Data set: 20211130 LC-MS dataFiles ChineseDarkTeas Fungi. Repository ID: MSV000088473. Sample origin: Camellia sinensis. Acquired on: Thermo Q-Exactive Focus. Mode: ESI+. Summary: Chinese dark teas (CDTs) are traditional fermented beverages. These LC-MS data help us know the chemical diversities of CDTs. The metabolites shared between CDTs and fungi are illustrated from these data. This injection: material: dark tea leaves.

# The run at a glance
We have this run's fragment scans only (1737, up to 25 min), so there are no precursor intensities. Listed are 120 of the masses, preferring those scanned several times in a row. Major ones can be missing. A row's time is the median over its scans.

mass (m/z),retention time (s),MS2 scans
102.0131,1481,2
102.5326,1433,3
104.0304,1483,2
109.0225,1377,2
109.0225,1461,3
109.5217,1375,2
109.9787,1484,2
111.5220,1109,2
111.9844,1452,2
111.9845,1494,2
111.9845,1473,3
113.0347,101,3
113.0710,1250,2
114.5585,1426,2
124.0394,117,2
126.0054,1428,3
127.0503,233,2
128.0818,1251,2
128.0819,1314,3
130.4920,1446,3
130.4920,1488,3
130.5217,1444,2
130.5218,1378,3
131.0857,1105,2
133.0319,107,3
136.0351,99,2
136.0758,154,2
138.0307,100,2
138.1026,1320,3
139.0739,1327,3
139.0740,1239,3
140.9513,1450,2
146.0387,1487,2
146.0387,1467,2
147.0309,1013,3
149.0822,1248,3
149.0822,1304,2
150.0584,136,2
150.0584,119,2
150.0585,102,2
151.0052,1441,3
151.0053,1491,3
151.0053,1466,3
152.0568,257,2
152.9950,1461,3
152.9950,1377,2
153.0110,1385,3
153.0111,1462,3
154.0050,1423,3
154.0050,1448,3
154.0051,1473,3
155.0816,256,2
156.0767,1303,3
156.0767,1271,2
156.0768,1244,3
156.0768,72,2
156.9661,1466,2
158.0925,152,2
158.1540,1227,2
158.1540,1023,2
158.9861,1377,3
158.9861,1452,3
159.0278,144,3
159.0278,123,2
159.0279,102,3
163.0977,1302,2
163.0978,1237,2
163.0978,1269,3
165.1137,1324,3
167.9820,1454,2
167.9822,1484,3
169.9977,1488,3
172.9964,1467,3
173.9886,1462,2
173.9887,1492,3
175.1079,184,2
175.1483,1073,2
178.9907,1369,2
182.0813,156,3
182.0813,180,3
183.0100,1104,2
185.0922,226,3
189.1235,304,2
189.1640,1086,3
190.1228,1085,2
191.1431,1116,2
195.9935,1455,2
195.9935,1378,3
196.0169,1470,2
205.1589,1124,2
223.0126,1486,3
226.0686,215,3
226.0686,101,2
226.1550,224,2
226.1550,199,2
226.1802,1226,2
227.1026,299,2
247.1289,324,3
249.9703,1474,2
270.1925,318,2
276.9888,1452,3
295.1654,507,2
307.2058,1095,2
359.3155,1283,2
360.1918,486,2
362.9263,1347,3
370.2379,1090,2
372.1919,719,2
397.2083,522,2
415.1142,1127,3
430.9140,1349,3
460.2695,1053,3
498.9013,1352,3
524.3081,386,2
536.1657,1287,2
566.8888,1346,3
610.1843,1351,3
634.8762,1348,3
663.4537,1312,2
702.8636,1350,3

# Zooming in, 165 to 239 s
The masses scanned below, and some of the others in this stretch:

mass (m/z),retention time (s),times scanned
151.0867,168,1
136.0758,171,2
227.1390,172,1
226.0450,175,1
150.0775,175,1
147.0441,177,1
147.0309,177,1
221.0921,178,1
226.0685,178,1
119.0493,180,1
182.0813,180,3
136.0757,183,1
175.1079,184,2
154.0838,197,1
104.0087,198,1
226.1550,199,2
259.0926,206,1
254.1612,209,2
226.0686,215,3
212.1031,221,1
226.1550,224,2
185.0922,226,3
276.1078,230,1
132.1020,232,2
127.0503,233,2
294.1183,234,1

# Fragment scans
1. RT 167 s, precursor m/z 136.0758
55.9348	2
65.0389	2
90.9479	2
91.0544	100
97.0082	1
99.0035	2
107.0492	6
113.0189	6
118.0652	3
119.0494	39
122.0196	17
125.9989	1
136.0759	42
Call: Ion formula C8H10NO+; adduct and structure open. May be an in-source fragment.
Peak assignments:
  136.0759: C8H10NO+ (precursor)
  119.0494: C8H7O+ (NH3 lost)
  107.0492: C7H7O+ (CH3N lost)
  91.0544: C7H7+ (CH3NO lost)

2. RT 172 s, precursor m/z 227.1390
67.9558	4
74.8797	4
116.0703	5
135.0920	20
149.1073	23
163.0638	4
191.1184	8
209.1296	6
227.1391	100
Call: Ion formula C11H19N2O3+; adduct and structure open.
Candidates for C11H18N2O3 [M+H]+, with the chance of each:
  Cc1nc(C)c(CC(O)C(O)CO)nc1C (in silico) (0.13)
  something else (0.87)
Peak assignments:
  227.1391: C11H19N2O3+ (precursor)
  209.1296: C11H17N2O2+ (H2O lost)
  191.1184: C11H15N2O+ (2 H2O lost)
  163.0638: C9H9NO2+•
  149.1073: C9H13N2+ (C2H6O3 lost)
  135.0920: C8H11N2+ (C3H8O3 lost)
  116.0703: C5H10NO2+

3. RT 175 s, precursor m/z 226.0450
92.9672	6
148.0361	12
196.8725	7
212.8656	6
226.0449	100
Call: Reads as inorganic or metal-containing ion.

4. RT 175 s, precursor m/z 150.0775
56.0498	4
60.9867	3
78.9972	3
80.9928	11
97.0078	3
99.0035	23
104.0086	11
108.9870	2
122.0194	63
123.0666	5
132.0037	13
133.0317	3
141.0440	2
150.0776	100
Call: Best ion formula, uncertain: C6H8N5+.

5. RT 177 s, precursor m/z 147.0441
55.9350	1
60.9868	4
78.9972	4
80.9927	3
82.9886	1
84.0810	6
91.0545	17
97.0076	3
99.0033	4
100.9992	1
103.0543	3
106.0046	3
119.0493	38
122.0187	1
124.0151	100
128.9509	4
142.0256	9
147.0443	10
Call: Ion formula C9H7O2+; adduct and structure open. May be an in-source fragment. Some main peaks are unassigned, so the spectrum may be mixed.

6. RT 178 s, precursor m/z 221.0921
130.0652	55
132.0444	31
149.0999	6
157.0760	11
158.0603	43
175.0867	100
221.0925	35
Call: Ion C11H13N2O3+, likely [M+H]+ of C11H12N2O3; structure open. Likely class: Indoles and derivatives.
Candidates for C11H12N2O3 [M+H]+, with the chance of each:
  Oxindolylalanine, NC(CC1C(=O)Nc2ccccc21)C(=O)O (0.38)
  O=C(O)C1CC2c3ccccc3NOC2N1 (0.04)
  2-(3-amino-2-oxo-3,4-dihydro-1H-quinolin-4-yl)acetic acid, NC1C(=O)Nc2ccccc2C1CC(=O)O (0.04)
  O=C(O)C1CC2(O)c3ccccc3NC2N1 (0.03)
  something else (0.51)
Peak assignments:
  221.0925: C11H13N2O3+ (precursor)
  175.0867: C10H11N2O+ (CH2O2 lost)
  158.0603: C10H8NO+ (CH5NO2 lost)
  157.0760: C10H9N2+ (CH2O2 + H2O lost)
  132.0444: C8H6NO+ (C3H7NO2 lost)
  130.0652: C9H8N+ (C2H5NO3 lost)

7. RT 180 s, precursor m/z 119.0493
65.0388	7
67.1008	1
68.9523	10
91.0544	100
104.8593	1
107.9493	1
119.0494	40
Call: Ion formula C8H7O+; adduct and structure open. May be an in-source fragment.
Peak assignments:
  119.0494: C8H7O+ (precursor)
  91.0544: C7H7+ (CO lost)
  65.0388: C5H5+ (C3H2O lost)

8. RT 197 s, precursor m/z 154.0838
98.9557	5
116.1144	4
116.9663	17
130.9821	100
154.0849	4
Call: Ion formula C6H13NNaO2+; adduct and structure open. Another ion of the same compound would help confirm this. Some main peaks are unassigned, so the spectrum may be mixed.

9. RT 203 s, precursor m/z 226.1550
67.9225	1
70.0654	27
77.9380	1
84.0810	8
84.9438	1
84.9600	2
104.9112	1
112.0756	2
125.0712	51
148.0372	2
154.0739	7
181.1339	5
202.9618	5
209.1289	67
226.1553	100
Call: Ion C11H20N3O2+, likely [M+H]+ of C11H19N3O2; structure open. Likely class: Carboxylic acids and derivatives.
Peak assignments:
  226.1553: C11H20N3O2+ (precursor)
  209.1289: C11H17N2O2+ (NH3 lost)
  181.1339: C10H17N2O+ (CH3NO lost)
  154.0739: C7H10N2O2+•
  125.0712: C6H9N2O+
  84.0810: C5H10N+
  70.0654: C4H8N+

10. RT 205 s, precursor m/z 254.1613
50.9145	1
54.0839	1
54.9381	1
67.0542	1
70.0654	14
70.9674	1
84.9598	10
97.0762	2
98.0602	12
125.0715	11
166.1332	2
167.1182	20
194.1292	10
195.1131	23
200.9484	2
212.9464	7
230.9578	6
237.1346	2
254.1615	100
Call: Ion formula C11H20N5O2+; adduct and structure open. Likely class: Carboxylic acids and derivatives.
Peak assignments:
  254.1615: C11H20N5O2+ (precursor)
  237.1346: C11H17N4O2+ (NH3 lost)
  195.1131: C10H15N2O2+ (CH5N3 lost)
  194.1292: C10H16N3O+ (CH4N2O lost)
  167.1182: C9H15N2O+ (C2H5N3O lost)
  166.1332: C9H16N3+ (C2H4N2O2 lost)
  125.0715: C6H9N2O+
  98.0602: C5H8NO+
  97.0762: C5H9N2+
  70.0654: C4H8N+
  67.0542: C5H7+

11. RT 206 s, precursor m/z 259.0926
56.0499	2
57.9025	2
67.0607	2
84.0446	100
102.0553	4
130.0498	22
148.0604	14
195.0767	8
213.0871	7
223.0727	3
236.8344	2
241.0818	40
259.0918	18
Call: [M+H-H2O]+ of C10H16N2O7; a weak lead is Glu-glu, NC(CCC(=O)O)C(=O)NC(CCC(=O)O)C(=O)O or something close to it. Likely class: Carboxylic acids and derivatives.
Peak assignments:
  259.0918: C10H15N2O6+ (precursor)
  241.0818: C10H13N2O5+ (H2O lost)
  213.0871: C9H13N2O4+ (CH2O2 lost)
  195.0767: C9H11N2O3+ (CH2O2 + H2O lost)
  148.0604: C5H10NO4+
  130.0498: C5H8NO3+
  84.0446: C4H6NO+

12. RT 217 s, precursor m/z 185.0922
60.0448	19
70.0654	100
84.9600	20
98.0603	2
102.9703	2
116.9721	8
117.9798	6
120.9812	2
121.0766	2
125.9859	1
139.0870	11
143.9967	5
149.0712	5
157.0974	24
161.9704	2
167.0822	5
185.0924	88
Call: Ion formula C8H13N2O3+; adduct and structure open.
Candidates for C8H12N2O3 [M+H]+, with the chance of each:
  O=C1NC(CO)C(=O)N2CCCC12 (0.16)
  something else (0.84)
Peak assignments:
  185.0924: C8H13N2O3+ (precursor)
  167.0822: C8H11N2O2+ (H2O lost)
  157.0974: C7H13N2O2+ (CO lost)
  149.0712: C8H9N2O+ (2 H2O lost)
  139.0870: C7H11N2O+ (CH2O2 lost)
  70.0654: C4H8N+
  60.0448: C2H6NO+

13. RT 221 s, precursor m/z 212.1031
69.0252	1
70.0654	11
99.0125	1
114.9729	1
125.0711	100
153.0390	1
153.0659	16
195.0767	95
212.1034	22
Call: Ion C9H14N3O3+, likely [M+H]+ of C9H13N3O3; structure open. Likely class: Carboxylic acids and derivatives.
Candidates for C9H13N3O3 [M+H]+, with the chance of each:
  NC(=O)CC1NC(=O)C2CCCN2C1=O (in silico) (0.12)
  something else (0.88)
Peak assignments:
  212.1034: C9H14N3O3+ (precursor)
  195.0767: C9H11N2O3+ (NH3 lost)
  153.0659: C7H9N2O2+ (C2H5NO lost)
  125.0711: C6H9N2O+ (C3H5NO2 lost)
  70.0654: C4H8N+

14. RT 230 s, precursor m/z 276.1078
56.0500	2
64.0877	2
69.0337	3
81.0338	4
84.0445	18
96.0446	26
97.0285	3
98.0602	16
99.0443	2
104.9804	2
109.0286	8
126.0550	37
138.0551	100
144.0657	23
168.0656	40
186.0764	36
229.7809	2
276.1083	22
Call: Ion formula C11H18NO7+; adduct and structure open. Likely class: Organooxygen compounds.
Peak assignments:
  276.1083: C11H18NO7+ (precursor)
  186.0764: C8H12NO4+ (C3H6O3 lost)
  168.0656: C8H10NO3+
  144.0657: C6H10NO3+
  138.0551: C7H8NO2+
  126.0550: C6H8NO2+
  109.0286: C6H5O2+
  98.0602: C5H8NO+
  96.0446: C5H6NO+
  84.0445: C4H6NO+

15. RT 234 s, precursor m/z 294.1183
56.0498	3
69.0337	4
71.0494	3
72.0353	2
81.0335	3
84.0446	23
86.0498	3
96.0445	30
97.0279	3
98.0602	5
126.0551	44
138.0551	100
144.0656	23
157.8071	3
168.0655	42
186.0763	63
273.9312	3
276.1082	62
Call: Putatively N-Acetylmuramic Acid (C11H19NO8, [M+H]+): CC(O)=NC1C(O)OC(CO)C(O)C1OC(C)C(=O)O. Belongs to Organooxygen compounds.
Peak assignments:
  276.1082: C11H18NO7+ (H2O lost)
  186.0763: C8H12NO4+
  168.0655: C8H10NO3+
  144.0656: C6H10NO3+
  138.0551: C7H8NO2+
  126.0551: C6H8NO2+
  98.0602: C5H8NO+
  96.0445: C5H6NO+
  84.0446: C4H6NO+
  81.0335: C5H5O+

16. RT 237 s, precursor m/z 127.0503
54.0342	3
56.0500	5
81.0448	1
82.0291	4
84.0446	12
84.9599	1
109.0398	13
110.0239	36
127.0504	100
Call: [M+H]+ of Thymine (C5H6N2O2); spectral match. Cc1c[nH]c(=O)[nH]c1=O. Class: Organoheterocyclic compounds / Diazines.
Peak assignments:
  127.0504: C5H7N2O2+ (precursor)
  110.0239: C5H4NO2+ (NH3 lost)
  109.0398: C5H5N2O+ (H2O lost)
  84.0446: C4H6NO+ (HNCO lost)
  82.0291: C4H4NO+ (CH3NO lost)
  81.0448: C4H5N2+ (CH2O2 lost)
  56.0500: C3H6N+ (C2HNO2 lost)
  54.0342: C3H4N+ (C2H3NO2 lost)

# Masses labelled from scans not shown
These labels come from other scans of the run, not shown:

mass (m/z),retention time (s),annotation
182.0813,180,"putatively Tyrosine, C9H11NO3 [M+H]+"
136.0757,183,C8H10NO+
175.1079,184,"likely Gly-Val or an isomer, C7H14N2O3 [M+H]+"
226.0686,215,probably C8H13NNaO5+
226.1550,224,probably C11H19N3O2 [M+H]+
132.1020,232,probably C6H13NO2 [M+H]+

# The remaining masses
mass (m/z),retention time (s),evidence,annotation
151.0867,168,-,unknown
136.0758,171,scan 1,C8H10NO+
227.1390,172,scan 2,C11H19N2O3+
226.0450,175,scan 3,probably an inorganic or metal-containing ion
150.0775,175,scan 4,tentatively C6H8N5+
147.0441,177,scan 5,probably C9H7O2+ (the spectrum may be mixed)
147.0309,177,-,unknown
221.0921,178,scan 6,probably C11H12N2O3 [M+H]+
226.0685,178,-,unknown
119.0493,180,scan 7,C8H7O+
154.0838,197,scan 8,probably C6H13NNaO2+ (the spectrum may be mixed)
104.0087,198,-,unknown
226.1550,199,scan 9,probably C11H19N3O2 [M+H]+
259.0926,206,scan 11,"tentatively Glu-glu or an isomer, C10H16N2O7 [M+H-H2O]+"
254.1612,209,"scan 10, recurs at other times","C11H20N5O2+ (perhaps background, or a peak's tail)"
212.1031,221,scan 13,probably C9H13N3O3 [M+H]+
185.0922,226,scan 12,C8H13N2O3+
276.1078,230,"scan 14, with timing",probably [M+H-H2O]+ of the molecule that gives 294.1183 (putatively N-Acetylmuramic Acid)
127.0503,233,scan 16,"putatively Thymine, C5H6N2O2 [M+H]+"
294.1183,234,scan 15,"putatively N-Acetylmuramic Acid, C11H19NO8 [M+H]+"

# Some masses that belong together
- At 234 s, 2 masses probably come from one molecule, putatively N-Acetylmuramic Acid (C11H19NO8): 294.1183 [M+H]+ and 276.1078 [M+H-H2O]+.